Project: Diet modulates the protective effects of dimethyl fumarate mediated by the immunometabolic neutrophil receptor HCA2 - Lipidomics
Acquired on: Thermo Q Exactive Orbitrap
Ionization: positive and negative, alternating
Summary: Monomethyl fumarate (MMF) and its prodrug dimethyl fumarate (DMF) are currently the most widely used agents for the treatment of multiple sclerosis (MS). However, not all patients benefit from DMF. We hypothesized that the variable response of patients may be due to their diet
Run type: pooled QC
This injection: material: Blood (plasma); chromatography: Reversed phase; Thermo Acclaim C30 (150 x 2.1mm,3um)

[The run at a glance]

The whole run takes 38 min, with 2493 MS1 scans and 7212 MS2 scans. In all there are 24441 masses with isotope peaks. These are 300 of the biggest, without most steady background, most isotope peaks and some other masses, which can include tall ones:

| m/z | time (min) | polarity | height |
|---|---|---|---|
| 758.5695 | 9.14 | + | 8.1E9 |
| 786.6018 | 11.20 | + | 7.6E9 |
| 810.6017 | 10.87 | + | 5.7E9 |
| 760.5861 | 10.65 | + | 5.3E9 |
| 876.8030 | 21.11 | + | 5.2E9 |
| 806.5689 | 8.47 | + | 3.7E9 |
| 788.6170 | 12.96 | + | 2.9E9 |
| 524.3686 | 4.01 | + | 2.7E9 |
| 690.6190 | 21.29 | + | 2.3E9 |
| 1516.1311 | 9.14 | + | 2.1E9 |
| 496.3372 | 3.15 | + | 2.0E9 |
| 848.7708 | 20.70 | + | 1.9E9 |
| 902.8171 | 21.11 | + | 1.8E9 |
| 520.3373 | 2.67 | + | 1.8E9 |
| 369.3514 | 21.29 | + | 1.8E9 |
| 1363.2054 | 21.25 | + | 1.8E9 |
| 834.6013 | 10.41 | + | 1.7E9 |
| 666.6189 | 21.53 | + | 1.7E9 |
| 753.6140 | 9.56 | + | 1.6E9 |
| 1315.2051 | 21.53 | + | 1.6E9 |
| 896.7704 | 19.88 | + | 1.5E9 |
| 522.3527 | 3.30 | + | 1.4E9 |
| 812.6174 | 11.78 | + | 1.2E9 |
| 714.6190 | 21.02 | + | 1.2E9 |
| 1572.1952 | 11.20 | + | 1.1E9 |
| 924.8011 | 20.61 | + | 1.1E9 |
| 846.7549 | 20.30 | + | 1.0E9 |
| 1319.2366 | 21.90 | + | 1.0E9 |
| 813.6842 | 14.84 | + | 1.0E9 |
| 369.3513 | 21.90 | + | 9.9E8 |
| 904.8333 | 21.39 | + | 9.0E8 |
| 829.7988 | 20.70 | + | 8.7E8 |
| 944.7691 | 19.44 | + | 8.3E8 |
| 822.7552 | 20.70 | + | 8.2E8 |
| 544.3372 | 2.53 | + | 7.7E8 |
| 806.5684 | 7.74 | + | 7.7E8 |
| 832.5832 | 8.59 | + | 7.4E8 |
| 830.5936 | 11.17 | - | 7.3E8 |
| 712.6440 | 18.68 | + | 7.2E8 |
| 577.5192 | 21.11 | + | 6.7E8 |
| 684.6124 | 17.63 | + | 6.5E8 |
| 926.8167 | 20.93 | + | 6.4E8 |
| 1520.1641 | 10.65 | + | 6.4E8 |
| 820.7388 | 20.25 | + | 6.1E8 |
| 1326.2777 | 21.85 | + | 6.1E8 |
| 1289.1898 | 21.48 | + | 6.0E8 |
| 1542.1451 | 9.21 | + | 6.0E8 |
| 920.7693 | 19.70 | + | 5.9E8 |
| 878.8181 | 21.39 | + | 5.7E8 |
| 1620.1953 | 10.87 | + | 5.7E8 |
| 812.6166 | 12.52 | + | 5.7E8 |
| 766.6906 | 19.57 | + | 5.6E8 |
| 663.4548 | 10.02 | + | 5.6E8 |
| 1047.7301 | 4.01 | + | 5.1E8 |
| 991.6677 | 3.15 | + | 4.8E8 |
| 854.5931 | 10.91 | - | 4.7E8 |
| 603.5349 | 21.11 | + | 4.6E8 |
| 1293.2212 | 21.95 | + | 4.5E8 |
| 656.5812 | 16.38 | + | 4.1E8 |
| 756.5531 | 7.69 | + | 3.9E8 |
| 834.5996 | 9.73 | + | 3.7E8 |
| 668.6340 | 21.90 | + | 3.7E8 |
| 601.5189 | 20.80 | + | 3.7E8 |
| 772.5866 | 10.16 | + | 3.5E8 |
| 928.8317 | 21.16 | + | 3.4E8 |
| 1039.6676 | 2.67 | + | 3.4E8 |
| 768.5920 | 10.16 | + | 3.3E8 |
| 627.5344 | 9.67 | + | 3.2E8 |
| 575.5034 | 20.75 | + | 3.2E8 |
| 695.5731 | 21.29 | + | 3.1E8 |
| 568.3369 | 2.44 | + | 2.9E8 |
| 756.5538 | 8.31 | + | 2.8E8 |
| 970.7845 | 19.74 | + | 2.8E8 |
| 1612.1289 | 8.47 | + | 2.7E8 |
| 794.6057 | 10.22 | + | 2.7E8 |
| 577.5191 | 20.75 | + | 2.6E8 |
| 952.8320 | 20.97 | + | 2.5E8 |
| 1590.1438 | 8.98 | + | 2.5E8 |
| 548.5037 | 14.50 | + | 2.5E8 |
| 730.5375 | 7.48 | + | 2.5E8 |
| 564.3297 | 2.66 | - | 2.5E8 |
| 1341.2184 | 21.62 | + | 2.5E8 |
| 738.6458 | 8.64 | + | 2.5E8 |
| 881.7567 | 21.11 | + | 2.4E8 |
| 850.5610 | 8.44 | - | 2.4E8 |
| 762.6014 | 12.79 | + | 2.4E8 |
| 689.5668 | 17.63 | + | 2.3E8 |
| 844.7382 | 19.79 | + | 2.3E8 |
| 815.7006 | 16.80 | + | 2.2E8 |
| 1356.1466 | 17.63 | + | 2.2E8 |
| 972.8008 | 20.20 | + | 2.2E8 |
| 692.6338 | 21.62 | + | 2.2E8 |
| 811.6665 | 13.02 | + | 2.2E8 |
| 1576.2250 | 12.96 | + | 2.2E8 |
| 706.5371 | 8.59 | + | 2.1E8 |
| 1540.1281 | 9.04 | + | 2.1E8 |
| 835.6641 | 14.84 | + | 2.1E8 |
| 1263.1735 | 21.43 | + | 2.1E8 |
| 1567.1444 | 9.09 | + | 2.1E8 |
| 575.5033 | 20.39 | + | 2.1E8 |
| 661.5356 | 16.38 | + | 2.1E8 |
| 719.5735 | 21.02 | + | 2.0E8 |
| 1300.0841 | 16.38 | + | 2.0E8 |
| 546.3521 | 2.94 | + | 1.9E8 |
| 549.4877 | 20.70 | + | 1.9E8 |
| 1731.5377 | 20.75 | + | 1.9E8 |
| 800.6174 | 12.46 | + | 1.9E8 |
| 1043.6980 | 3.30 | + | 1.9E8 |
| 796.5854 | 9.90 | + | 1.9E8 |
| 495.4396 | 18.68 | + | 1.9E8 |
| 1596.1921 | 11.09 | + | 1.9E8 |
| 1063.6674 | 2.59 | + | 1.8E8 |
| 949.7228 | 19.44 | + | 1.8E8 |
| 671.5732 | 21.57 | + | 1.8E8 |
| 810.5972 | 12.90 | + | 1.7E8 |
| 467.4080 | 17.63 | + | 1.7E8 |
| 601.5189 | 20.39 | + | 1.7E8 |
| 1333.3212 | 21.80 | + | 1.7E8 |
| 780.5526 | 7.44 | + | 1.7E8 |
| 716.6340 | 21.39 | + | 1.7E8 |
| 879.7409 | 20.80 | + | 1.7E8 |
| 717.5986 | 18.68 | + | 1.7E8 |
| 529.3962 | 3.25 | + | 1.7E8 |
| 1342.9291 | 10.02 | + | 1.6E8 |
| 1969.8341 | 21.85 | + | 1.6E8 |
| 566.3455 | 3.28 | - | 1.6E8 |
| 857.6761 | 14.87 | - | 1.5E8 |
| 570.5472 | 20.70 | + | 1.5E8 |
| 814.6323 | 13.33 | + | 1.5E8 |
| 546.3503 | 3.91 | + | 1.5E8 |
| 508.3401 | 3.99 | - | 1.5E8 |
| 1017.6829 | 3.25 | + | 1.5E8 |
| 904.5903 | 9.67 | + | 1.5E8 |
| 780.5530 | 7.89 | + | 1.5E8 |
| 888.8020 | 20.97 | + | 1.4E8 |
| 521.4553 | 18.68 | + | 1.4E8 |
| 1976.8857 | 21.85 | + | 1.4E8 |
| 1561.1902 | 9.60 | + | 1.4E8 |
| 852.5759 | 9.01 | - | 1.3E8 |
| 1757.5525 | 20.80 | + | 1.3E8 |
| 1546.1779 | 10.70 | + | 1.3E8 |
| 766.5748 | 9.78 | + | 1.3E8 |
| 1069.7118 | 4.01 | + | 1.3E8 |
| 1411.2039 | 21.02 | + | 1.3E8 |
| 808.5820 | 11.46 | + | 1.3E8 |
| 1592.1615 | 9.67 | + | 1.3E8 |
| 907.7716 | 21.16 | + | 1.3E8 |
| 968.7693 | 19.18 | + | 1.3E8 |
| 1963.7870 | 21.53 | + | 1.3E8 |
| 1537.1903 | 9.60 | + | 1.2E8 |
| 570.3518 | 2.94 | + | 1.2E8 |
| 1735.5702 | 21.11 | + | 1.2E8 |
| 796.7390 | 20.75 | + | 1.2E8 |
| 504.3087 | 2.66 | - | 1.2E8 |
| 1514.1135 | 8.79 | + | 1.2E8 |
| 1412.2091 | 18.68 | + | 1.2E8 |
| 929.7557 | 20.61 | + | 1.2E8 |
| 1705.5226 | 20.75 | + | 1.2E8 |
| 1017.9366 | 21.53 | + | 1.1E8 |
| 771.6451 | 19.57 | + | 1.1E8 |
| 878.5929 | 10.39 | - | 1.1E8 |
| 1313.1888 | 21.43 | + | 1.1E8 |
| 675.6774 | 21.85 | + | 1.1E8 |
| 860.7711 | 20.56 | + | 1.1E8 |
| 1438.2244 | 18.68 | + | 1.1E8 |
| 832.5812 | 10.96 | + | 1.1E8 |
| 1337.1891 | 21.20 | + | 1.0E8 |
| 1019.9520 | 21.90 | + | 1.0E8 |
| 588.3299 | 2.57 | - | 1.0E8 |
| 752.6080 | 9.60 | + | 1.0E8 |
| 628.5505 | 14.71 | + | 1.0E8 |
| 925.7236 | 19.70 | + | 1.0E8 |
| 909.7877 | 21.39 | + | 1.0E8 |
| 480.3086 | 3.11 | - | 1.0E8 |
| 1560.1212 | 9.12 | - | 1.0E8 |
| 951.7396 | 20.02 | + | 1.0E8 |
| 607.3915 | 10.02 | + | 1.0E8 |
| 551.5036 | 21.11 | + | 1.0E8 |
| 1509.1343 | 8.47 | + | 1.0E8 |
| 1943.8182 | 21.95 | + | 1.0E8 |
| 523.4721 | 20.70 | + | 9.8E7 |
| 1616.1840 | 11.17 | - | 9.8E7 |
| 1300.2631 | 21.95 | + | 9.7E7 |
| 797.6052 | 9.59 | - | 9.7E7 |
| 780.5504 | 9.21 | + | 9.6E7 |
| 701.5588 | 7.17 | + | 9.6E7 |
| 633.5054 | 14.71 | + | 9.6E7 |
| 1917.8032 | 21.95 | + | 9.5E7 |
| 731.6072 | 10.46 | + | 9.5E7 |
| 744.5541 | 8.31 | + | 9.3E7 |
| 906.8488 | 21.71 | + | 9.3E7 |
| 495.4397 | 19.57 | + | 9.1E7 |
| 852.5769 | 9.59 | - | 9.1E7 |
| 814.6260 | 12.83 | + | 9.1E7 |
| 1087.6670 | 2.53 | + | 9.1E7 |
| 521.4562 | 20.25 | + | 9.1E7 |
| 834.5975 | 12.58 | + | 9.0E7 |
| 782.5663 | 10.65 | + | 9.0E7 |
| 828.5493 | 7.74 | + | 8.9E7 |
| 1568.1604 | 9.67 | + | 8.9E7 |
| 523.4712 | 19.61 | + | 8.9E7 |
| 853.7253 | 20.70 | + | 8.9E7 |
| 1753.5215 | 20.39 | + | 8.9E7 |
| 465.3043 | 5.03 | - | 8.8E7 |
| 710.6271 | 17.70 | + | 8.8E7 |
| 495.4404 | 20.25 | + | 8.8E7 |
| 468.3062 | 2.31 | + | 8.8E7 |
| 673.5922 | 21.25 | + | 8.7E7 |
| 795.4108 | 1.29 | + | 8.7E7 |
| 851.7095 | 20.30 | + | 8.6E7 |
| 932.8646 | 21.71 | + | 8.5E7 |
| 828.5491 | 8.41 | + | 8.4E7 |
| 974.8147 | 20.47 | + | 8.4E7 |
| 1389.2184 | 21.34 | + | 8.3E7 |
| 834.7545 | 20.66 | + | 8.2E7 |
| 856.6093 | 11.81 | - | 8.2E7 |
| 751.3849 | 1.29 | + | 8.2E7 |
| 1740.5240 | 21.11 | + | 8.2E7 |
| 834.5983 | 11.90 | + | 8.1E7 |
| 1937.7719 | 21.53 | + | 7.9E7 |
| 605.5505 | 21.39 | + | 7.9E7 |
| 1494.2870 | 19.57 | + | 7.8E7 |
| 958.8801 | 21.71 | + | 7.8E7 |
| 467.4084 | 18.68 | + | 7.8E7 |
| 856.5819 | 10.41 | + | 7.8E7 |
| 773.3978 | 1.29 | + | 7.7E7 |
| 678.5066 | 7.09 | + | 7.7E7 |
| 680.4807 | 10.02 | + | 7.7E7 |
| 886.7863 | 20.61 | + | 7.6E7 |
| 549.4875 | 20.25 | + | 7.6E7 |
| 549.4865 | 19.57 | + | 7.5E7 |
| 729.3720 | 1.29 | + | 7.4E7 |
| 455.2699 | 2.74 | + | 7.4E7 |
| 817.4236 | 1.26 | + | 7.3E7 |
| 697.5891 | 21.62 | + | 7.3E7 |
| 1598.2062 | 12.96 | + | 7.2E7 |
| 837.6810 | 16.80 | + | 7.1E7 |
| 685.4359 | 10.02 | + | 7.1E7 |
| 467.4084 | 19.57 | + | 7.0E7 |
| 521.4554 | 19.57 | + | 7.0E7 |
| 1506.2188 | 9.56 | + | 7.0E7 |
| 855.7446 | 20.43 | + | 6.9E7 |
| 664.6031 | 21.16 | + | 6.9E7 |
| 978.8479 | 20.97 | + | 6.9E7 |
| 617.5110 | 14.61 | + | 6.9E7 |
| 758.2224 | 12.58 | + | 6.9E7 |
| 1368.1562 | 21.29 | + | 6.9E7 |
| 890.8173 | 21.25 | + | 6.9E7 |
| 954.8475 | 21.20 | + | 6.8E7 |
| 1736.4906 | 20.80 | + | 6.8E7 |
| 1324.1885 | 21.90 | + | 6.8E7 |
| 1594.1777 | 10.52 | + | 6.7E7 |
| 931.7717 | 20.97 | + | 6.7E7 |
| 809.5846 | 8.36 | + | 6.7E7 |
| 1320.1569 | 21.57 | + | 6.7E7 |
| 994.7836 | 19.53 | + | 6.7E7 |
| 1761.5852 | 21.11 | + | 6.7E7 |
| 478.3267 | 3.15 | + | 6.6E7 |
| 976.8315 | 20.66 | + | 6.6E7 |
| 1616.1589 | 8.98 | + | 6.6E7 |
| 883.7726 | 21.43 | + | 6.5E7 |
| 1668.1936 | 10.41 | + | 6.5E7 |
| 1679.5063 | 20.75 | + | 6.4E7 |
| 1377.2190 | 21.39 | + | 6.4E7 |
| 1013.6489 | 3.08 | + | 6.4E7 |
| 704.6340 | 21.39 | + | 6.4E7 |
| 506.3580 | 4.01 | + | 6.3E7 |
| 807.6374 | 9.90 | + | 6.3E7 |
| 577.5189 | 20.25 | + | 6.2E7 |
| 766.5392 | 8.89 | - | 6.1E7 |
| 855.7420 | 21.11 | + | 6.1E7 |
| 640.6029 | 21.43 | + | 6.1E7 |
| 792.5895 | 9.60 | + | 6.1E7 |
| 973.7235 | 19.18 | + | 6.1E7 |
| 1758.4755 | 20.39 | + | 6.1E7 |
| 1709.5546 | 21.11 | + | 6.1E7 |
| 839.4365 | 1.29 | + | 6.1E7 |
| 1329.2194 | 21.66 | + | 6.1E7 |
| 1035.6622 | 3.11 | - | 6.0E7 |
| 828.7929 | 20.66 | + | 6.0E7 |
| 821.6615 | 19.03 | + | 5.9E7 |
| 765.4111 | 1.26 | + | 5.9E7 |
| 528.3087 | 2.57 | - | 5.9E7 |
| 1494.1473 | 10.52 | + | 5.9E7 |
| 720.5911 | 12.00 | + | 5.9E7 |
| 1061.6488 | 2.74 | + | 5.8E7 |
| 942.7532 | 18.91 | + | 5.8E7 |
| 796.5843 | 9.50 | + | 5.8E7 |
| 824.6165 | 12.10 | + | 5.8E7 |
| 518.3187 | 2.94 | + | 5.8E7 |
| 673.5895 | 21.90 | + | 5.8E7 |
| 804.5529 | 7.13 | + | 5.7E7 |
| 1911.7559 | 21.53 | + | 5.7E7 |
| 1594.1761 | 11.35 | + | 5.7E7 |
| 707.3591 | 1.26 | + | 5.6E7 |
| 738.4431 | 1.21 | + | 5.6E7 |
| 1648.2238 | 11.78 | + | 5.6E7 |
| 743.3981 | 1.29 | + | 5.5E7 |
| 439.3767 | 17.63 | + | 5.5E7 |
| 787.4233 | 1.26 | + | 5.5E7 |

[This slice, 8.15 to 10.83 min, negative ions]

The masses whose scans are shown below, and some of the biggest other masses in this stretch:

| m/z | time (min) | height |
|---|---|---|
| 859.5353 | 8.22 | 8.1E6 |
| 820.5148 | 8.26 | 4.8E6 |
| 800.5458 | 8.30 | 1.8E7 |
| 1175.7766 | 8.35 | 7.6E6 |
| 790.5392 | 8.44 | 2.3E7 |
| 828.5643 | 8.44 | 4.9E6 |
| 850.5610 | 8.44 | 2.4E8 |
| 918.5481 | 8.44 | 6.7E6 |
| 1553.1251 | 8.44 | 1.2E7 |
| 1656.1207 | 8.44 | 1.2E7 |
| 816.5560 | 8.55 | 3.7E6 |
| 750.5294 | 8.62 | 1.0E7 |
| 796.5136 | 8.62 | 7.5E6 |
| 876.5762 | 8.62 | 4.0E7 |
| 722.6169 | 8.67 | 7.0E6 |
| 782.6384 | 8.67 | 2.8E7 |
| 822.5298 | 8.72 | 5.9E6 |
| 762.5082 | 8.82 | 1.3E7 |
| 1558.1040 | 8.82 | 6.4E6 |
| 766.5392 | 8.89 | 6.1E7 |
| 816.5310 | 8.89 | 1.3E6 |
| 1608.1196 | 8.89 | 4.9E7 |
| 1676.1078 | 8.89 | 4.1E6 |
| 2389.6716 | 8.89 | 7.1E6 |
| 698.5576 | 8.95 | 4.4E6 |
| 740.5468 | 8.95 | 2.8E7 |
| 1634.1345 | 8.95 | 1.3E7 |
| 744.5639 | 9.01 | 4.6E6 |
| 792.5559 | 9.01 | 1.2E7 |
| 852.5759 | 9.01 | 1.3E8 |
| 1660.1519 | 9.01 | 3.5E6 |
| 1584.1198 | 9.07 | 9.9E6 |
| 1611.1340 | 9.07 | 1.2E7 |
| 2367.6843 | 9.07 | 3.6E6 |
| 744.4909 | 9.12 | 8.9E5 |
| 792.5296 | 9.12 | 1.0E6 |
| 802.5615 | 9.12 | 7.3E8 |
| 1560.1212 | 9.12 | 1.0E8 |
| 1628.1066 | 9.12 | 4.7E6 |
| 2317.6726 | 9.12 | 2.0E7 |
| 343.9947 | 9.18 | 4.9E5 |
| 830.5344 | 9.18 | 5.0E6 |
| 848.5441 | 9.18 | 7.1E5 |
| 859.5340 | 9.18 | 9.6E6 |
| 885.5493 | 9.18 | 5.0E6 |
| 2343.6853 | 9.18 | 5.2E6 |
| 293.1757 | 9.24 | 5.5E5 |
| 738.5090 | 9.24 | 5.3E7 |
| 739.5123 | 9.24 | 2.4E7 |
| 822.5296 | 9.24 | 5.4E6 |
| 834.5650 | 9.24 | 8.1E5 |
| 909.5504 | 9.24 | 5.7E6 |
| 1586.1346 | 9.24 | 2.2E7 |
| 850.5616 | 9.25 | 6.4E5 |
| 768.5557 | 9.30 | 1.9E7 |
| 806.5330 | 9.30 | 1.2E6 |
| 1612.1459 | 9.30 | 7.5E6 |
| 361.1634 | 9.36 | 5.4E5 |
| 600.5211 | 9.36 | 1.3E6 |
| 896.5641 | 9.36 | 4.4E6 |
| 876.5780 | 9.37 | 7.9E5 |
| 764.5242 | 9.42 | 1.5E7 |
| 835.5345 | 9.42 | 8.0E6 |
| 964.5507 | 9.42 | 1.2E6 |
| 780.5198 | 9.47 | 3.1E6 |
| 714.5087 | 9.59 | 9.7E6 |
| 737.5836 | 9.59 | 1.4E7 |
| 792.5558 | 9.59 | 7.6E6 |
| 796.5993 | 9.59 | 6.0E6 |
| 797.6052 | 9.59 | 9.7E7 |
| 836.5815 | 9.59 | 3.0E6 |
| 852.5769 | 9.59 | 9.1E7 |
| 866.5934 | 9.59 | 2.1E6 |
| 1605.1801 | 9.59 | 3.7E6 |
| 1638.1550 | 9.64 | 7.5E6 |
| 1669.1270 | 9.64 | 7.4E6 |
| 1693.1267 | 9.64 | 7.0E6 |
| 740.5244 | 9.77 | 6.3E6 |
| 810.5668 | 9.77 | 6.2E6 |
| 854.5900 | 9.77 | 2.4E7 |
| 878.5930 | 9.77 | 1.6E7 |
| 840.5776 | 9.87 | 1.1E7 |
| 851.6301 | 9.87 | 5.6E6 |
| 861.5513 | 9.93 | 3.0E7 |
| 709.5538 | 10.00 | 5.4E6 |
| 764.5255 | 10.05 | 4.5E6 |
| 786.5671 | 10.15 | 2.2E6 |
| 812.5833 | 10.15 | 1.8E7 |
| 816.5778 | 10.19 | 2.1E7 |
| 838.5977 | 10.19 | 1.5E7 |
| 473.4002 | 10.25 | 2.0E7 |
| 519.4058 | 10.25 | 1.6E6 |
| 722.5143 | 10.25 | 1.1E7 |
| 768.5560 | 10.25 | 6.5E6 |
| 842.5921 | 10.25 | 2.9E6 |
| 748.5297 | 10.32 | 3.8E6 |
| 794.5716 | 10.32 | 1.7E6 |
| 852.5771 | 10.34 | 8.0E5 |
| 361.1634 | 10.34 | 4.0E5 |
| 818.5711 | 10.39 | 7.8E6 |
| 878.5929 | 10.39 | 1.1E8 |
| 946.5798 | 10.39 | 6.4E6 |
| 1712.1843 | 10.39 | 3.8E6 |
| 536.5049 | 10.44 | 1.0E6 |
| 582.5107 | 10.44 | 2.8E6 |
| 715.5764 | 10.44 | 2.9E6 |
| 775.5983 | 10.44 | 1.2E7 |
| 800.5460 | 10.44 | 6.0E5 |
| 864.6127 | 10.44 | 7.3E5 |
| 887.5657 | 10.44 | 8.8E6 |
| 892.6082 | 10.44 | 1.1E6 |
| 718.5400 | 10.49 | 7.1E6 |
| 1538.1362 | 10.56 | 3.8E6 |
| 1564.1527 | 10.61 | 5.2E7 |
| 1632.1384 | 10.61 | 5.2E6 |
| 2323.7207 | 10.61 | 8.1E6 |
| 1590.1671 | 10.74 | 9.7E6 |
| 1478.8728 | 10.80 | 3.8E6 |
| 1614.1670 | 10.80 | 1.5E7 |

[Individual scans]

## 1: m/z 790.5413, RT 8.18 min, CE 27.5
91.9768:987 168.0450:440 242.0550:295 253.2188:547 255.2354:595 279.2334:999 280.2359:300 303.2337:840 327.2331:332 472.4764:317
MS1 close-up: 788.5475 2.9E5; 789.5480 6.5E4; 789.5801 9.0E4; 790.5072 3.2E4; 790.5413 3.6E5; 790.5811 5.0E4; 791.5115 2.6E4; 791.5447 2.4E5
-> Likely formula C45H78NO8P ([M-H]-, ion C45H77NO8P-). (p = 0.87). Class: Glycerophospholipids.
Annotated peaks:
- 472.4764 C29H62NO3-
- 303.2337 C20H31O2-
- 279.2334 C18H31O2-
- 255.2354 C16H31O2-
- 253.2188 C16H29O2-
Ranked candidates for C45H78NO8P [M-H]-:
- 21% PE-NMe2(20:4(8Z,11Z,14Z,17Z)/18:2(9Z,12Z)), CCC=CCC=CCC=CCC=CCCCCCCC(=O)OCC(COP(=O)(O)OCCN(C)C)OC(=O)CCCCCCCC=CCC=CCCCCC
- 17% PE-NMe2(18:2(9Z,12Z)/20:4(8Z,11Z,14Z,17Z)), CCC=CCC=CCC=CCC=CCCCCCCC(=O)OC(COC(=O)CCCCCCCC=CCC=CCCCCC)COP(=O)(O)OCCN(C)C
- 5% PE-NMe2(16:1(9Z)/22:5(7Z,10Z,13Z,16Z,19Z)), CCC=CCC=CCC=CCC=CCC=CCCCCCC(=O)OC(COC(=O)CCCCCCCC=CCCCCCC)COP(=O)(O)OCCN(C)C
- 4% PE-NMe2(22:5(7Z,10Z,13Z,16Z,19Z)/16:1(9Z)), CCC=CCC=CCC=CCC=CCC=CCCCCCC(=O)OCC(COP(=O)(O)OCCN(C)C)OC(=O)CCCCCCCC=CCCCCCC
- 53% other

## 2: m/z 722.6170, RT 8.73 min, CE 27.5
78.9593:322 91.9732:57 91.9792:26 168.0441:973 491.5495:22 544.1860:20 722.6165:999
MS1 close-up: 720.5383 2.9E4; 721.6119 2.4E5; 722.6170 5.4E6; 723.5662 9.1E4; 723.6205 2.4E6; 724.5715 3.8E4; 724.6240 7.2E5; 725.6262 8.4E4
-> Formula candidates: C39H85N3O6P-, score 0.27.

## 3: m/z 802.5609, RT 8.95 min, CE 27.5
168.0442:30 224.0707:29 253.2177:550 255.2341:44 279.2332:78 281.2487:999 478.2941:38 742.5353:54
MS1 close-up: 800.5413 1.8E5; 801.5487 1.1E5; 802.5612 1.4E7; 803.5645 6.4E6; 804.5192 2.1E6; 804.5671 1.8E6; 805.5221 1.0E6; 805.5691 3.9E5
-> Lipid: PC 16:1_18:1 (C42H80NO8P, [M+HCOO]-). Chain lengths come from the fragments; sn-positions and double-bond positions are open.
Annotated peaks:
- 281.2487 C18H33O2-
- 279.2332 C18H31O2-
- 255.2341 C16H31O2-
- 253.2177 C16H29O2-

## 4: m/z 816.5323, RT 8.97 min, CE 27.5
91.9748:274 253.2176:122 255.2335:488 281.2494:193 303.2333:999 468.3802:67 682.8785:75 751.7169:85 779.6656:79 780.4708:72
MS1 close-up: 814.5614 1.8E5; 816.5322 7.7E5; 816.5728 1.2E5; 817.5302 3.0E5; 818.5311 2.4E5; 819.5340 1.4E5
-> Tentative composition C44H80ClNO8P-. (p = 0.51).
Annotated peaks:
- 303.2333 C20H31O2-
- 281.2494 C18H33O2-
- 255.2335 C16H31O2-
- 253.2176 C16H29O2-

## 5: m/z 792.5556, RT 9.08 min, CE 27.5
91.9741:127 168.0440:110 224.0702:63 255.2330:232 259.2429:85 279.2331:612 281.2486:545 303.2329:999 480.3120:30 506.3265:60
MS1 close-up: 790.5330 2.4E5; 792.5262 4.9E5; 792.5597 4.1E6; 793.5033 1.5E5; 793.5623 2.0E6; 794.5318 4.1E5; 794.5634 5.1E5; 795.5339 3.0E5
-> Tentatively PE-NMe2(20:4(8Z,11Z,14Z,17Z)/18:1(11Z)), CCC=CCC=CCC=CCC=CCCCCCCC(=O)OCC(COP(=O)(O)OCCN(C)C)OC(=O)CCCCCCCCCC=CCCCCCC or a related isomer (C45H80NO8P, [M-H]-). (p = 0.52). Class: Glycerophospholipids.
Annotated peaks:
- 506.3265 C25H49NO7P-
- 303.2329 C20H31O2-
- 281.2486 C18H33O2-
- 279.2331 C18H31O2-
- 259.2429 C19H31-
- 255.2330 C16H31O2-
- 224.0702 C7H15NO5P-
- 168.0440 C4H11NO4P-
Ranked candidates for C45H80NO8P [M-H]-:
- 10% PE-NMe2(20:4(8Z,11Z,14Z,17Z)/18:1(11Z)), CCC=CCC=CCC=CCC=CCCCCCCC(=O)OCC(COP(=O)(O)OCCN(C)C)OC(=O)CCCCCCCCCC=CCCCCCC
- 8% PE-NMe2(18:1(11Z)/20:4(8Z,11Z,14Z,17Z)), CCC=CCC=CCC=CCC=CCCCCCCC(=O)OC(COC(=O)CCCCCCCCCC=CCCCCCC)COP(=O)(O)OCCN(C)C
- 82% other

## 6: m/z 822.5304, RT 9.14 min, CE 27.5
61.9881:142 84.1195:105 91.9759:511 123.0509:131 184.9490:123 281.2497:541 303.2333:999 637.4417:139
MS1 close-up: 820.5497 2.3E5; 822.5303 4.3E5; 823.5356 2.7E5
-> Tentative composition C45H77NO10P-. (p = 0.84). Class: Glycerophospholipids. A better scan would help confirm this.
Annotated peaks:
- 637.4417 C39H59NO6-•
- 303.2333 C20H31O2-
- 281.2497 C18H33O2-
- 184.9490 C2H2O8P-

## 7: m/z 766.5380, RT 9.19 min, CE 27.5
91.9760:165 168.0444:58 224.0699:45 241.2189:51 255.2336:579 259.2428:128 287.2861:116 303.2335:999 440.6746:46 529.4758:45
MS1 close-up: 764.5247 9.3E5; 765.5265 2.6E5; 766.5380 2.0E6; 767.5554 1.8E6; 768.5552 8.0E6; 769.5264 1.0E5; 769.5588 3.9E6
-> Likely formula C43H78NO8P ([M-H]-, ion C43H77NO8P-). (p = 0.98). Class: Glycerophospholipids.
Annotated peaks:
- 529.4758 C32H66O3P-
- 303.2335 C20H31O2-
- 259.2428 C19H31-
- 255.2336 C16H31O2-
- 241.2189 C15H29O2-
- 224.0699 C7H15NO5P-
- 168.0444 C4H11NO4P-
Ranked candidates for C43H78NO8P [M-H]-:
- 17% CCCCCC=CCC=CCC=CCC=CCCCC(=O)OC(COC(=O)CCCCCCCCCCCCCCC)COP(=O)(O)OCCN(C)C
- 6% CCC=CCC=CCC=CCC=CCCCCCCC(=O)OCC(COP(=O)(O)OCCN(C)C)OC(=O)CCCCCCCCCCCCCCC
- 77% other

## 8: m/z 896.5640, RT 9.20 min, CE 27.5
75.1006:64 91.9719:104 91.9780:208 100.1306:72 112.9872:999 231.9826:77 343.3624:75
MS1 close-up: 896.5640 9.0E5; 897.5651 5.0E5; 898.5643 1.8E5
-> Tentative composition C48H83NO12P-. This ion alone may not settle the call.

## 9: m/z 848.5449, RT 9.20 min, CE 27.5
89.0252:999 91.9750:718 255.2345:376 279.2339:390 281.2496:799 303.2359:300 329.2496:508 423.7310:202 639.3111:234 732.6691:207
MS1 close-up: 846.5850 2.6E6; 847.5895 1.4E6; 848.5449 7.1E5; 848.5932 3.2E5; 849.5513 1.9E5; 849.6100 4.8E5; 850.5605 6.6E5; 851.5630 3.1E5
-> Tentatively the lipid PE 40:7 (C45H76NO8P, [M+CH3COO]-). This ion alone may not settle the call. (p = 0.54).
Annotated peaks:
- 329.2496 C22H33O2-
- 303.2359 C20H31O2-
- 281.2496 C18H33O2-
- 279.2339 C18H31O2-
- 255.2345 C16H31O2-
- 89.0252 C3H5O3-

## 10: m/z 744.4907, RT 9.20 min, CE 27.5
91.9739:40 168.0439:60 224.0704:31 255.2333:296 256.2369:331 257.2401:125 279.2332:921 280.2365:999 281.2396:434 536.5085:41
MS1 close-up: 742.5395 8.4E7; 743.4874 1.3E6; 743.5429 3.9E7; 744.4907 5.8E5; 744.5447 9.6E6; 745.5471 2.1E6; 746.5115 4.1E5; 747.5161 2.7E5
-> Tentative composition C41H72NNaO7P-. This ion alone may not settle the call. (p = 0.66) The spectrum may be mixed.
Annotated peaks:
- 536.5085 C34H66NO3-
- 255.2333 C16H31O2-

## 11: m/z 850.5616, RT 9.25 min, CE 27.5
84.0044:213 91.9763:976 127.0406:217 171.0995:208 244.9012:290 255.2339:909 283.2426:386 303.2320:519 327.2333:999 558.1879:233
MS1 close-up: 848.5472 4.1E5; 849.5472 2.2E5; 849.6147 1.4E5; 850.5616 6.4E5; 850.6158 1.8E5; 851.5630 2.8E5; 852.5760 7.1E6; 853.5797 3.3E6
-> Likely formula C46H80NO8P ([M+HCOO]-, ion C47H81NO10P-). (p = 0.79). Class: Glycerophospholipids.
Annotated peaks:
- 303.2320 C20H31O2-
- 283.2426 C21H31-
- 255.2339 C16H31O2-
- 127.0406 C6H7O3-

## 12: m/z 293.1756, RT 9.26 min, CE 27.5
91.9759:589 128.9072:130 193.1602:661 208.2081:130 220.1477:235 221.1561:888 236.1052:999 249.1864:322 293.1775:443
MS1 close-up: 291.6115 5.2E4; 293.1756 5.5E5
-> [M-H]- of C17H26O4; probably CC(C)(C)C1=CC(O)(CCC(=O)O)C=C(C(C)(C)C)C1=O or a near isomer. (p = 0.79). Class: Prenol lipids.
Annotated peaks:
- 293.1775 C17H25O4- precursor
- 249.1864 C16H25O2- (CO2 lost)
- 236.1052 C13H16O4-•
- 221.1561 C14H21O2- (C3H4O2 lost)
- 220.1477 C14H20O2-•
- 193.1602 C13H21O- (C4H4O3 lost)
Ranked candidates for C17H26O4 [M-H]-:
- 42% CC(C)(C)C1=CC(O)(CCC(=O)O)C=C(C(C)(C)C)C1=O
- 58% other

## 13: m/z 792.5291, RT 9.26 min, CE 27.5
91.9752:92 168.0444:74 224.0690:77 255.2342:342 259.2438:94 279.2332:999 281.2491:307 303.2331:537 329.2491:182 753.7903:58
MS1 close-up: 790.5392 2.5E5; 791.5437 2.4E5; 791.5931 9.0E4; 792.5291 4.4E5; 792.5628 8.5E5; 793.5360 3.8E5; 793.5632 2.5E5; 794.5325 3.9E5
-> This mass peaks at the same time as that of scan 3, and the two masses fit one molecule, C42H80NO8P, as [M+HCOO]- there and [M+Cl]- here. Tentatively the lipid PC 34:2 (C42H80NO8P, [M+Cl]-). (p = 0.53) The spectrum may be mixed.
Annotated peaks:
- 329.2491 C22H33O2-
- 303.2331 C20H31O2-
- 281.2491 C18H33O2-
- 279.2332 C18H31O2-
- 259.2438 C19H31-
- 255.2342 C16H31O2-

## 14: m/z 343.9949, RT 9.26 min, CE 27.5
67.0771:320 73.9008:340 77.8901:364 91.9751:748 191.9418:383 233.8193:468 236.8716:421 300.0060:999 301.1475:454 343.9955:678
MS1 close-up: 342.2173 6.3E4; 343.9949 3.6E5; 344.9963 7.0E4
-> Reads as inorganic or metal-containing ion. (p = 0.65)

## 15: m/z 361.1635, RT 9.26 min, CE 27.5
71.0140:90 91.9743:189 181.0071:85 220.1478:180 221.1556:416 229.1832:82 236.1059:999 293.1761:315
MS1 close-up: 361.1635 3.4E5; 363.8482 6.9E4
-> Likely formula C17H26O4 ([M-H+HCOONa]-, ion C18H26NaO6-). This ion alone may not settle the call. (p = 0.79).
Annotated peaks:
- 236.1059 C13H16O4-•
- 221.1556 C14H21O2- (C4H5NaO4 lost)
- 220.1478 C14H20O2-•
- 71.0140 C3H3O2-

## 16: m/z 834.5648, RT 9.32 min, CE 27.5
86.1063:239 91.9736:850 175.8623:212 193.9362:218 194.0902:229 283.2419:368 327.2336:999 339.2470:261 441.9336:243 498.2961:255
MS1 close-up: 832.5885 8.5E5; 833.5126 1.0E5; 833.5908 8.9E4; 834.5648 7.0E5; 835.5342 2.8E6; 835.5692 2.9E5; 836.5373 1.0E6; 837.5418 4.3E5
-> Tentatively the lipid PC O-38:7 (C46H80NO7P, [M+HCOO]-). Some main peaks are unassigned, so the spectrum may be mixed.

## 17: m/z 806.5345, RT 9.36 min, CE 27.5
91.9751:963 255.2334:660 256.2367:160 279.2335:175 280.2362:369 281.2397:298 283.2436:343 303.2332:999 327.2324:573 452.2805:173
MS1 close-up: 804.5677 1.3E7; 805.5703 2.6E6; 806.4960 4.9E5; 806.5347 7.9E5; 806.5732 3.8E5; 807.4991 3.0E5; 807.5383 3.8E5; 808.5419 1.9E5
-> Likely formula C45H78NO9P ([M-H]-, ion C45H77NO9P-). (p = 0.73) Class: Glycerophospholipids. A better scan would help confirm this. The spectrum may be mixed.
Annotated peaks:
- 303.2332 C20H31O2-
- 283.2436 C21H31-
- 279.2335 C18H31O2-
- 255.2334 C16H31O2-
Ranked candidates for C45H78NO9P [M-H]-:
- 7% CCC=CCC=CCC=CCC=CCCCCCCC(=O)OCC(COP(=O)(O)OCCNC(=O)CCCCCCCCCC=CCCCCCC)OC(C)=O
- 4% CCCCCC=CCC=CCC=CCC=CCCCC(=O)OC(COC(C)=O)COP(=O)(O)OCCNC(=O)CCCCCCCCCC=CCCCCCC
- 4% CCC=CCC=CCC=CCC=CCCCCCCC(=O)OCC(COP(=O)(O)OCCNC(=O)CCCCC)OC(=O)CCCCCCCC=CCCCC
- 85% other

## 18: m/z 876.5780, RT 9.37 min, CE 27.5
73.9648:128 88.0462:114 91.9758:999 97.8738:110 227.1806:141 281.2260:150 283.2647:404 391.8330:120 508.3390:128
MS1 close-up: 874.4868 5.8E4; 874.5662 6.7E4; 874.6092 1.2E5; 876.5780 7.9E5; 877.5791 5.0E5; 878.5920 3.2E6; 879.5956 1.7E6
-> Tentative composition C49H83NO10P-. (p = 0.51).
Annotated peaks:
- 283.2647 C18H35O2-
- 281.2260 C14H34O3P-
- 227.1806 C17H23-

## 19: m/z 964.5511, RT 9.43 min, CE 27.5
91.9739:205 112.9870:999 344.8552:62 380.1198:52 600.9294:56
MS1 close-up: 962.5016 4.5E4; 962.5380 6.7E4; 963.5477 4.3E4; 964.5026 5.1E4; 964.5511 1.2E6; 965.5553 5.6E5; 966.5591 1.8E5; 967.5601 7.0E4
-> Tentative composition C49H82F3NO12P-. This ion alone may not settle the call. (p = 0.75).
Annotated peaks:
- 112.9870 C2F3O2-

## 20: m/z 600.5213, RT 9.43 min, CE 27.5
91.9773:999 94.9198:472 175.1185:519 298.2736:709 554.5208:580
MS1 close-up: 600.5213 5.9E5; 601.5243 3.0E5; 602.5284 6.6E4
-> Tentative composition C35H70NO6-. Some main peaks are unassigned, so the spectrum may be mixed.

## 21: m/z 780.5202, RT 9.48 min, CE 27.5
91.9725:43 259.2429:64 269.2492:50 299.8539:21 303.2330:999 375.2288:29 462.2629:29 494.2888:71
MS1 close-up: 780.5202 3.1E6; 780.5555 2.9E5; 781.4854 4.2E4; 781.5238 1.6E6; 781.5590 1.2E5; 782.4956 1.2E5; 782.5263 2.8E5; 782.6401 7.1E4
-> Tentative composition C43H75NO9P-. (p = 0.66).
Annotated peaks:
- 494.2888 C23H45NO8P-
- 303.2330 C20H31O2-
- 269.2492 C17H33O2-
- 259.2429 C19H31-
Ranked candidates for C43H76NO9P [M-H]-:
- 21% CCCCCC=CCC=CCC=CCC=CCCCC(=O)OC(COC(C)=O)COP(=O)(O)OCCNC(=O)CCCCCCCCCCCCCCC
- 8% CCCCCC=CCC=CCC=CCC=CCCCC(=O)OCC(COP(=O)(O)OCCNC(=O)CCCCCCCCCCCCCCC)OC(C)=O
- 71% other

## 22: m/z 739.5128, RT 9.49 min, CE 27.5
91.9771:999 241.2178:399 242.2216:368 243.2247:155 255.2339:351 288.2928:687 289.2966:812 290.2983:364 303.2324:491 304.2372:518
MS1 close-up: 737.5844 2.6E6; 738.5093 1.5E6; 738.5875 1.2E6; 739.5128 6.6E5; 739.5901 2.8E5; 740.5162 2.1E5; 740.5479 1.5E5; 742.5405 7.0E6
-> Tentative composition C41H73NO8P-. What was isolated is the M+1 isotope of that ion.

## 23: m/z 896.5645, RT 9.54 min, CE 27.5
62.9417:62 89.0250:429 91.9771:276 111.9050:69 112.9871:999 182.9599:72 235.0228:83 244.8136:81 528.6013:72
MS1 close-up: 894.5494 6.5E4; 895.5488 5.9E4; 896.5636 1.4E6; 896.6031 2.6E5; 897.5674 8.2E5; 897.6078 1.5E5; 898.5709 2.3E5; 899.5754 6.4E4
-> Tentative composition C48H83NO12P-. This ion alone may not settle the call.

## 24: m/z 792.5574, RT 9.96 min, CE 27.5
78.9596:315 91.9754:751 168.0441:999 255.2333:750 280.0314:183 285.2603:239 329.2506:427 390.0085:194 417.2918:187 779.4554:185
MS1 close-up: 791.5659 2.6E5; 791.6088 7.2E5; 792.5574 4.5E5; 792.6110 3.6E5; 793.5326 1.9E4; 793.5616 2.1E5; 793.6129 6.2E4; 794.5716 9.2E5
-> Tentative composition C45H79NO8P-. A better scan would help confirm this. (p = 0.70).
Annotated peaks:
- 329.2506 C22H33O2-
- 285.2603 C21H33-
- 255.2333 C16H31O2-
- 168.0441 C4H11NO4P-
- 78.9596 O3P-
Ranked candidates for C45H80NO8P [M-H]-:
- 11% PE-NMe2(16:0/22:5(4Z,7Z,10Z,13Z,16Z)), CCCCCC=CCC=CCC=CCC=CCC=CCCC(=O)OC(COC(=O)CCCCCCCCCCCCCCC)COP(=O)(O)OCCN(C)C
- 5% PE-NMe2(16:0/22:5(7Z,10Z,13Z,16Z,19Z)), CCC=CCC=CCC=CCC=CCC=CCCCCCC(=O)OC(COC(=O)CCCCCCCCCCCCCCC)COP(=O)(O)OCCN(C)C
- 5% PE-NMe2(22:5(7Z,10Z,13Z,16Z,19Z)/16:0), CCC=CCC=CCC=CCC=CCC=CCCCCCC(=O)OCC(COP(=O)(O)OCCN(C)C)OC(=O)CCCCCCCCCCCCCCC
- 3% PE-NMe2(22:5(4Z,7Z,10Z,13Z,16Z)/16:0), CCCCCC=CCC=CCC=CCC=CCC=CCCC(=O)OCC(COP(=O)(O)OCCN(C)C)OC(=O)CCCCCCCCCCCCCCC
- 76% other

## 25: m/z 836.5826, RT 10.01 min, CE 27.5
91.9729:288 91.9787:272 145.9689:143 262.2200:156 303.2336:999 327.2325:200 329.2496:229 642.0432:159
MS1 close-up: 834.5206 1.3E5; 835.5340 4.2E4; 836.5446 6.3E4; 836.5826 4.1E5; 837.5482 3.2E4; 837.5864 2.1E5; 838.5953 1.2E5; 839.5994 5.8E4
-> Tentatively the lipid PC O-38:6 (C46H82NO7P, [M+HCOO]-). (p = 0.51).
Annotated peaks:
- 329.2496 C22H33O2-
- 303.2336 C20H31O2-
- 262.2200 C17H28NO-

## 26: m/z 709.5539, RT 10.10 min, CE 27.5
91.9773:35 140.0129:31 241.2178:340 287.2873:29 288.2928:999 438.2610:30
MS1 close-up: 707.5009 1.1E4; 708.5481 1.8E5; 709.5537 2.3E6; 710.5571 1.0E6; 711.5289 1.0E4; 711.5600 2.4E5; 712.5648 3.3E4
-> Formula candidates: C37H78N2O8P-, score 0.10.

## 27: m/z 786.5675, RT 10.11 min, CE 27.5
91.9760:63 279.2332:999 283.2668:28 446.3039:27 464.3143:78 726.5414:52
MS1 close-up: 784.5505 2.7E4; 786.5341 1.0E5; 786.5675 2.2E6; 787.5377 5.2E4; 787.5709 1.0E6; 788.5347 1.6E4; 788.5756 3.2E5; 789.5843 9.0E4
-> Tentatively the lipid PC O-34:3 (C42H80NO7P, [M+HCOO]-). (p = 0.57).
Annotated peaks:
- 464.3143 C23H47NO6P-
- 279.2332 C18H31O2-

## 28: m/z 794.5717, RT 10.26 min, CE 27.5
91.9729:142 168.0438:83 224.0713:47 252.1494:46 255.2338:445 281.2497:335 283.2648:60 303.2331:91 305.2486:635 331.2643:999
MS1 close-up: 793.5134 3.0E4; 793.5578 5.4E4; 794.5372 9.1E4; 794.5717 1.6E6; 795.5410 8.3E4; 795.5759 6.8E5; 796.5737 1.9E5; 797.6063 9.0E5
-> Likely formula C45H82NO8P ([M-H]-, ion C45H81NO8P-). (p = 0.97). Class: Glycerophospholipids.
Annotated peaks:
- 331.2643 C22H35O2-
- 305.2486 C20H33O2-
- 303.2331 C20H31O2-
- 283.2648 C18H35O2-
- 281.2497 C18H33O2-
- 255.2338 C16H31O2-
- 168.0438 C4H11NO4P-
Ranked candidates for C45H82NO8P [M-H]-:
- 18% PE-NMe2(16:0/22:4(7Z,10Z,13Z,16Z)), CCCCCC=CCC=CCC=CCC=CCCCCCC(=O)OC(COC(=O)CCCCCCCCCCCCCCC)COP(=O)(O)OCCN(C)C
- 7% PE-NMe2(18:1(9Z)/20:3(8Z,11Z,14Z)), CCCCCC=CCC=CCC=CCCCCCCC(=O)OC(COC(=O)CCCCCCCC=CCCCCCCCC)COP(=O)(O)OCCN(C)C
- 6% PE-NMe2(20:3(8Z,11Z,14Z)/18:1(9Z)), CCCCCC=CCC=CCC=CCCCCCCC(=O)OCC(COP(=O)(O)OCCN(C)C)OC(=O)CCCCCCCC=CCCCCCCCC
- 5% PE-NMe2(22:4(7Z,10Z,13Z,16Z)/16:0), CCCCCC=CCC=CCC=CCC=CCCCCCC(=O)OCC(COP(=O)(O)OCCN(C)C)OC(=O)CCCCCCCCCCCCCCC
- 64% other

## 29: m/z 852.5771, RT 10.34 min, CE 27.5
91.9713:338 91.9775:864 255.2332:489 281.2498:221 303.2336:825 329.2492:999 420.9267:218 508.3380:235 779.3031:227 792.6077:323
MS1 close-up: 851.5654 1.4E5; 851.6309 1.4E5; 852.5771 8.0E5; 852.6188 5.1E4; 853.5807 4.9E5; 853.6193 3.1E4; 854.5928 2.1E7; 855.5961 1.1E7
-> Tentative composition C47H83NO10P-. A better scan would help confirm this.

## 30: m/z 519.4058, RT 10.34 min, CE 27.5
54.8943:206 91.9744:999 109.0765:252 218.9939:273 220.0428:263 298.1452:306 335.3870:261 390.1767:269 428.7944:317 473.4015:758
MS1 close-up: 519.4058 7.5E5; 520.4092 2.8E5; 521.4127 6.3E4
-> Tentative composition C32H55O5-. A better scan would help confirm this.

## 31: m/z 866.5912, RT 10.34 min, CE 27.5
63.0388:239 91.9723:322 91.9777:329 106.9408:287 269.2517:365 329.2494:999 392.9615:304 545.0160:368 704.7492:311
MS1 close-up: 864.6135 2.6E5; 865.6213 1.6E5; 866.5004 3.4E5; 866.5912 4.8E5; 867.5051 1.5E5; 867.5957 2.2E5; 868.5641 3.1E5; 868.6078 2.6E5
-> Tentative composition C48H85NO10P-. Some main peaks are unassigned, so the spectrum may be mixed.

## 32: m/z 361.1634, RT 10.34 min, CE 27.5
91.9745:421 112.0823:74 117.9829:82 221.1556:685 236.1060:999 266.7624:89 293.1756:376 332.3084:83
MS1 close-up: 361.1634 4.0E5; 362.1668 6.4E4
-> Tentative composition C18H26NaO6-. This ion alone may not settle the call. (p = 0.80).
Annotated peaks:
- 236.1060 C13H16O4-•
- 221.1556 C14H21O2- (C4H5NaO4 lost)

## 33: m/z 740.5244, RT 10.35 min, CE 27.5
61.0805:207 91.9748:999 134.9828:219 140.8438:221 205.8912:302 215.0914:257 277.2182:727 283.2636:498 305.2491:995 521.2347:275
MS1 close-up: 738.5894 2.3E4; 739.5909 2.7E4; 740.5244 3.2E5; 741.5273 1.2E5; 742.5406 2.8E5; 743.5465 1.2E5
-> Probably PE 36:3, C41H76NO8P, as [M-H]-. (p = 0.72).
Annotated peaks:
- 305.2491 C20H33O2-
- 283.2636 C18H35O2-
- 277.2182 C18H29O2-

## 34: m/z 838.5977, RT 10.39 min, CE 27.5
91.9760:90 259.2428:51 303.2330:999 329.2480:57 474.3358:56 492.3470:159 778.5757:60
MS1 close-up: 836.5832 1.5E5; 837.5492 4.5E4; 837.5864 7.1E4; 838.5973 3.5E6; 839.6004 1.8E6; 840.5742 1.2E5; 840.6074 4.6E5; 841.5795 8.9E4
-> Likely formula C46H84NO7P ([M+HCOO]-, ion C47H85NO9P-). (p = 0.93). Class: Glycerophospholipids.
Annotated peaks:
- 778.5757 C45H81NO7P- (C2H4O2 lost)
- 492.3470 C25H51NO6P-
- 474.3358 C25H49NO5P-
- 329.2480 C22H33O2-
- 303.2330 C20H31O2-
- 259.2428 C19H31-

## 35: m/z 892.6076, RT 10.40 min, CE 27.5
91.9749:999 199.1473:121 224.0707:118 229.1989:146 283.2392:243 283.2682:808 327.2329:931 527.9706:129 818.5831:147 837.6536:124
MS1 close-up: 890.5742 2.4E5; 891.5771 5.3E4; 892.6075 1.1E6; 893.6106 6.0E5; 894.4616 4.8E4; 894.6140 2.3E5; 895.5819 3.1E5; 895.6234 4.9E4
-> Probably PC 40:6, C48H84NO8P, as [M+CH3COO]-. (p = 0.86).
Annotated peaks:
- 224.0707 C7H15NO5P-

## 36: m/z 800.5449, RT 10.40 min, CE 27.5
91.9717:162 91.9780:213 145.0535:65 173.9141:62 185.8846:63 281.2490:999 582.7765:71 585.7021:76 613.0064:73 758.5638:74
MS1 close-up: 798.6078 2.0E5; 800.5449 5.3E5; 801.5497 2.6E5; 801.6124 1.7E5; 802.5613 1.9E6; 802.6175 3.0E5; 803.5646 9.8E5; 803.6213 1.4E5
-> Tentative composition C43H79NO10P-. A better scan would help confirm this. (p = 0.69).
Annotated peaks:
- 281.2490 C18H33O2-
Ranked candidates for C43H80NO10P [M-H]-:
- 10% CCCCCCCCC=CCCCCCCCC(=O)OCC(COP(=O)(O)OCC(N)C(=O)OC)OC(=O)CCCCCCCC=CCCCCCCCC
- 90% other

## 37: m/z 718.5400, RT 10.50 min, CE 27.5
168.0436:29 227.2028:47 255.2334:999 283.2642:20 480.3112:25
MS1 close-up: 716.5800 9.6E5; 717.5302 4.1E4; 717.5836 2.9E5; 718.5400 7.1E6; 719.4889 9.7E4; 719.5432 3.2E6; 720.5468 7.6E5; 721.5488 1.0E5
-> Probably PE 34:0, C39H78NO8P, as [M-H]-. (p = 0.89).
Annotated peaks:
- 255.2334 C16H31O2-
- 227.2028 C14H27O2-

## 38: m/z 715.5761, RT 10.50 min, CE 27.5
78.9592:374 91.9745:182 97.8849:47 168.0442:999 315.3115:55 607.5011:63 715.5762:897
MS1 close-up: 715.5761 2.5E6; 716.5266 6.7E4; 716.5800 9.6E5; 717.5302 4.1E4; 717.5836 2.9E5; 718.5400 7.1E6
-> Probably SM 35:1;O2, C40H81N2O6P, as [M-H]-. (p = 0.89).
Annotated peaks:
- 715.5762 C40H80N2O6P- precursor
- 168.0442 C4H11NO4P-
- 78.9592 O3P-

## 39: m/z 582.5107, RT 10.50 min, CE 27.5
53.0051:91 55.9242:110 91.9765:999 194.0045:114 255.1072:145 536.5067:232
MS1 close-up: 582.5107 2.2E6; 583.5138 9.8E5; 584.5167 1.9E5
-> Tentative composition C35H68NO5-. (p = 0.82). Class: Sphingolipids.
Annotated peaks:
- 536.5067 C34H66NO3- (CH2O2 lost)

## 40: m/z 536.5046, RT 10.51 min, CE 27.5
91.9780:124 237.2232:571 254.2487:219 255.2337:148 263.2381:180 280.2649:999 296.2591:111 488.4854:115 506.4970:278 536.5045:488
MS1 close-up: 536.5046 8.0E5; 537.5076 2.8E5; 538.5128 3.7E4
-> Appears at about the same time as scan 39, which has this ion among its fragments, so it may be a piece formed before the scan. Without that clue: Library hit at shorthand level: Cer 34:1;O2 | C34H67NO3 | [M-H]-. (ceramide).
Annotated peaks:
- 536.5045 C34H66NO3- precursor
- 506.4970 C33H64NO2- (CH2O lost)
- 488.4854 C33H62NO- (CH4O2 lost)
- 296.2591 C18H34NO2-
- 280.2649 C18H34NO-
- 263.2381 C18H31O-
- 255.2337 C16H31O2-
- 254.2487 C16H32NO-
- 237.2232 C16H29O-

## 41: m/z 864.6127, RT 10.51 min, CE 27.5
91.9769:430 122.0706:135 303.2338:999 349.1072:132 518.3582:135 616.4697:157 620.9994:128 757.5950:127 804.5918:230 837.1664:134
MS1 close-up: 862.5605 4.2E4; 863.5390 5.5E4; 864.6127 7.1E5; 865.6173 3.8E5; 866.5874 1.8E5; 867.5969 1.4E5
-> Tentative composition C49H87NO9P-. (p = 0.65).
Annotated peaks:
- 804.5918 C47H83NO7P- (C2H4O2 lost)
- 757.5950 C47H82O5P- (C2H5NO4 lost)
- 616.4697 C34H67NO6P-
- 518.3582 C31H51O4P-•
- 303.2338 C20H31O2-

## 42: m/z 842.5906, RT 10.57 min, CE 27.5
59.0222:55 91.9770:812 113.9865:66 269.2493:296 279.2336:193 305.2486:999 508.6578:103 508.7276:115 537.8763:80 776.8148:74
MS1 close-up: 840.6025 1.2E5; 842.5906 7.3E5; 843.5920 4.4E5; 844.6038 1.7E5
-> Tentative composition C46H85NO10P-.
Annotated peaks:
- 305.2486 C20H33O2-
- 279.2336 C18H31O2-
- 269.2493 C17H33O2-

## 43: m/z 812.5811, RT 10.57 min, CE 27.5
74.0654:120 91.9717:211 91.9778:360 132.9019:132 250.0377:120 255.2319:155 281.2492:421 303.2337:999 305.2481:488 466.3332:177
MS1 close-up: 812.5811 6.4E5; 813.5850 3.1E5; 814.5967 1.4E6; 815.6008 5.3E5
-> Tentatively the lipid PC O-36:4 (C44H82NO7P, [M+HCOO]-). (p = 0.52).
Annotated peaks:
- 466.3332 C23H49NO6P-
- 305.2481 C20H33O2-
- 303.2337 C20H31O2-
- 281.2492 C18H33O2-
- 250.0377 C11H8NO6-

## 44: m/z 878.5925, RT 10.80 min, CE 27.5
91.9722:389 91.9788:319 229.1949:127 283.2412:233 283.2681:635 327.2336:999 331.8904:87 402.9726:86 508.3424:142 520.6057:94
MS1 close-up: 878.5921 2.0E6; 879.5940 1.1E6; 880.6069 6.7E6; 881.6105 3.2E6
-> This mass peaks at the same time as that of scan 35, and together they fit one molecule, C48H84NO8P, as [M+CH3COO]- there and [M+HCOO]- here. That would make the ion C49H85NO10P-.

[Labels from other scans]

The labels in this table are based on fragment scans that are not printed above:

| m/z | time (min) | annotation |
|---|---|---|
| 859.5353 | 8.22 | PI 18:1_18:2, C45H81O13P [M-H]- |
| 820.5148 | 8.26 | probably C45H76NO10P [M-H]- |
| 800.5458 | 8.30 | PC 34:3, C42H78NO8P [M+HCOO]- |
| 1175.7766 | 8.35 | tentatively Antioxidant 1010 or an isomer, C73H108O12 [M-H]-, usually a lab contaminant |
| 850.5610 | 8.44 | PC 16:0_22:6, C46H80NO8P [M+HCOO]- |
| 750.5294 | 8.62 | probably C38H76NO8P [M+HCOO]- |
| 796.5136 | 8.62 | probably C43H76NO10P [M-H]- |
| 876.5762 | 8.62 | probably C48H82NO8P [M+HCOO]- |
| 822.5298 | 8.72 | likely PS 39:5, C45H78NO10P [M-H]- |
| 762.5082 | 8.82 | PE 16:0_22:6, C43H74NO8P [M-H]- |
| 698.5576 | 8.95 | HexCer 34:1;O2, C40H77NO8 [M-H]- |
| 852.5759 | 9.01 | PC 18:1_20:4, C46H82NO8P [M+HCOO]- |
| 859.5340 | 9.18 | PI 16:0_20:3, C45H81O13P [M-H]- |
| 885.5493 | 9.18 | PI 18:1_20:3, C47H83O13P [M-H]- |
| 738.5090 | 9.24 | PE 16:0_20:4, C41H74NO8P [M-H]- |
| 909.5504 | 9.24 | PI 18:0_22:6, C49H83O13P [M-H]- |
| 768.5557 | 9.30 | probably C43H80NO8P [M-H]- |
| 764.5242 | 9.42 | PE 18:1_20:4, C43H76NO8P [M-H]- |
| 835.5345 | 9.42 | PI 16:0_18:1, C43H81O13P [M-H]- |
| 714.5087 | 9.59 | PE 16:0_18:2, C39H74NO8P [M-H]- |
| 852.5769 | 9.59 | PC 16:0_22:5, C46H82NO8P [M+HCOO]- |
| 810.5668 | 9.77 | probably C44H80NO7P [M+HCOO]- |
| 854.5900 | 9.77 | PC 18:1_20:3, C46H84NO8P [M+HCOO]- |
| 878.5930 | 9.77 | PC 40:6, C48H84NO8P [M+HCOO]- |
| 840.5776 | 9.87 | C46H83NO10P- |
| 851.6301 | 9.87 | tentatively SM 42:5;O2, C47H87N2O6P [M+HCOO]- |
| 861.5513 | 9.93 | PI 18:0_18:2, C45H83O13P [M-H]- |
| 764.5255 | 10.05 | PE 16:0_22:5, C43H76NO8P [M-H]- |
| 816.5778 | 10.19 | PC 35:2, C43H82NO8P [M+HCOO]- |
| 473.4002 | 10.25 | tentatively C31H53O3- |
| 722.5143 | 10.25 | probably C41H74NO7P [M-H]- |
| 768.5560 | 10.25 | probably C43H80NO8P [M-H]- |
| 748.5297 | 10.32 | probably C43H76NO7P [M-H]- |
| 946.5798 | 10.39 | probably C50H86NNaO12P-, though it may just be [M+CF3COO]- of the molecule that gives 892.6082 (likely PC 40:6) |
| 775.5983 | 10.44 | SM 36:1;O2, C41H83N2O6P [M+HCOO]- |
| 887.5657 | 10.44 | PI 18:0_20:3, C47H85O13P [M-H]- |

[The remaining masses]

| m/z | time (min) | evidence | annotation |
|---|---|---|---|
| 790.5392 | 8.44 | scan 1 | probably C45H78NO8P [M-H]- |
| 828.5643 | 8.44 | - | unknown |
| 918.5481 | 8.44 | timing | probably [M+HCOO+HCOONa]- of the molecule that gives 850.5610 (PC 16:0_22:6) |
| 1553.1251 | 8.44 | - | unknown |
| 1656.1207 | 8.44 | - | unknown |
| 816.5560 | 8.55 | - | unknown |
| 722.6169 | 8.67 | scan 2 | unknown |
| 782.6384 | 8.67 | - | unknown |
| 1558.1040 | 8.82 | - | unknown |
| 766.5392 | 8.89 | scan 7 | probably C43H78NO8P [M-H]- |
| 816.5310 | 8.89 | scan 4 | tentatively C44H80ClNO8P- |
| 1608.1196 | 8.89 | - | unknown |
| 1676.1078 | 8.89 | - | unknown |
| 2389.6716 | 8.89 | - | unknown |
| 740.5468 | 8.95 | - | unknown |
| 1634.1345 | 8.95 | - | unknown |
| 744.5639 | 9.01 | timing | probably [M+HCOO]- of the molecule that gives 698.5576 (HexCer 34:1;O2) |
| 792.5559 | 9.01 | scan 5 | tentatively PE-NMe2(20:4(8Z,11Z,14Z,17Z)/18:1(11Z)) or an isomer, C45H80NO8P [M-H]- |
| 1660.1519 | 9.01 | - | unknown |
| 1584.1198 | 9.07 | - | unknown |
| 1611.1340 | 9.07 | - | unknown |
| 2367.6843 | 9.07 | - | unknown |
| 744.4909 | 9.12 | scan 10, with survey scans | probably an isotope peak of 743.4877, and not the ion that its scan alone suggests |
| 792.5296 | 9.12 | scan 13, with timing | probably [M+Cl]- of the molecule that gives 802.5615 (PC 16:1_18:1) |
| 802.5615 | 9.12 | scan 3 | PC 16:1_18:1, C42H80NO8P [M+HCOO]- |
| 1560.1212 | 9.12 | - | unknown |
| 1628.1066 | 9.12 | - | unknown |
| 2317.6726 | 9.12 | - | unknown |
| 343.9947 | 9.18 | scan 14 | probably an inorganic or metal-containing ion |
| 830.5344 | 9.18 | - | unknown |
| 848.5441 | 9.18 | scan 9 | tentatively PE 40:7, C45H76NO8P [M+CH3COO]- |
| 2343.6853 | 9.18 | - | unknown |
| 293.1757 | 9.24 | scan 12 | likely CC(C)(C)C1=CC(O)(CCC(=O)O)C=C(C(C)(C)C)C1=O or an isomer, C17H26O4 [M-H]-, usually a lab contaminant |
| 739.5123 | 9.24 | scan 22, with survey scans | probably an isotope peak of 738.5090 |
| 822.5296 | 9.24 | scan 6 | tentatively C45H77NO10P- |
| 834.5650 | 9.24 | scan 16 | tentatively PC O-38:7, C46H80NO7P [M+HCOO]- (the spectrum may be mixed) |
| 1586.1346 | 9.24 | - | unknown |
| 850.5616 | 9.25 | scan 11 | probably C46H80NO8P [M+HCOO]- |
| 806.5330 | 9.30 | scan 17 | probably C45H78NO9P [M-H]- (the spectrum may be mixed) |
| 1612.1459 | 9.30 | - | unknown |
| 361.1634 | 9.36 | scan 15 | probably C17H26O4 [M-H+HCOONa]- |
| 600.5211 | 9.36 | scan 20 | tentatively C35H70NO6- (the spectrum may be mixed) |
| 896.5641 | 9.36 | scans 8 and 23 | tentatively C48H83NO12P- |
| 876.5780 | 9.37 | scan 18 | tentatively C49H83NO10P- |
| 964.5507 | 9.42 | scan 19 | tentatively C49H82F3NO12P- |
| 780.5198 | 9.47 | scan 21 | tentatively C43H75NO9P- |
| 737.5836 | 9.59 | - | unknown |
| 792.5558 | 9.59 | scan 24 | tentatively C45H79NO8P- |
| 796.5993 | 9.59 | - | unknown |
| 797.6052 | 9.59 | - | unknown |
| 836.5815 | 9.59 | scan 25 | tentatively PC O-38:6, C46H82NO7P [M+HCOO]- |
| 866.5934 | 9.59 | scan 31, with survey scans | probably an isotope peak of 865.5923, and not the ion that its scan alone suggests |
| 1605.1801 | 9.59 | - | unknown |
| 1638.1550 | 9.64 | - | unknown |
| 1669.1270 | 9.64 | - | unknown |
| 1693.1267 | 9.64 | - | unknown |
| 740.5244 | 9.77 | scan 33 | likely PE 36:3, C41H76NO8P [M-H]- |
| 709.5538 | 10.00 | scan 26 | unknown |
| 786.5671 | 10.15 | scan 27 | tentatively PC O-34:3, C42H80NO7P [M+HCOO]- |
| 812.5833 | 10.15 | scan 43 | tentatively PC O-36:4, C44H82NO7P [M+HCOO]- |
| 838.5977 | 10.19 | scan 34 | probably C46H84NO7P [M+HCOO]- |
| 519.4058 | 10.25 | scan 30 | tentatively C32H55O5- |
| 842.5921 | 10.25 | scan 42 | tentatively C46H85NO10P- |
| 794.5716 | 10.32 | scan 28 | probably C45H82NO8P [M-H]- |
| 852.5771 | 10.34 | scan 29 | tentatively C47H83NO10P- |
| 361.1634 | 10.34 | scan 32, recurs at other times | tentatively C18H26NaO6- (perhaps background, or a peak's tail) |
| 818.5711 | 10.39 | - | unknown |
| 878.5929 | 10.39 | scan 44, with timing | probably [M+HCOO]- of the molecule that gives 892.6082 (likely PC 40:6) |
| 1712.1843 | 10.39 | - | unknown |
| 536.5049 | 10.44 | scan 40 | putatively Cer 34:1;O2, C34H67NO3 [M-H]- |
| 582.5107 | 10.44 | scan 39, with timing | probably [M+HCOO]- of the molecule that gives 536.5049 (putatively Cer 34:1;O2) |
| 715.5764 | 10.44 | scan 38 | likely SM 35:1;O2, C40H81N2O6P [M-H]- |
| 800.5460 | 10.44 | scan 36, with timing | tentatively C43H79NO10P-, though it may just be [M-H+CH3COONa]- of the molecule that gives 718.5400 (likely PE 34:0) |
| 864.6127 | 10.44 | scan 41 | tentatively C49H87NO9P- |
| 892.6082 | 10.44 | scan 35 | likely PC 40:6, C48H84NO8P [M+CH3COO]- |
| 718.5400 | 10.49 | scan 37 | likely PE 34:0, C39H78NO8P [M-H]- |
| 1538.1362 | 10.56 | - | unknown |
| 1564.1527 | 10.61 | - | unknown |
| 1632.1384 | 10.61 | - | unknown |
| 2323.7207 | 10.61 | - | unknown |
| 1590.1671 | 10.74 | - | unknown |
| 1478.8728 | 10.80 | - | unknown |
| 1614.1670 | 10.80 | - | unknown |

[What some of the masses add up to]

- At 8.44 min, 2 masses probably come from one molecule, PC 16:0_22:6 (C46H80NO8P): 850.5610 [M+HCOO]- and 918.5481 [M+HCOO+HCOONa]-.
- At 8.95 min, 2 masses probably come from one molecule, HexCer 34:1;O2 (C40H77NO8): 698.5576 [M-H]- and 744.5639 [M+HCOO]-.
- At 9.12 min, 2 masses probably come from one molecule, PC 16:1_18:1 (C42H80NO8P): 802.5615 [M+HCOO]- and 792.5296 [M+Cl]-.
- At 10.44 min, 2 masses probably come from one molecule, likely PC 40:6 (C48H84NO8P): 892.6082 [M+CH3COO]- and 878.5929 [M+HCOO]-.
- At 10.44 min, 2 masses probably come from one molecule, putatively Cer 34:1;O2 (C34H67NO3): 536.5049 [M-H]- and 582.5107 [M+HCOO]-.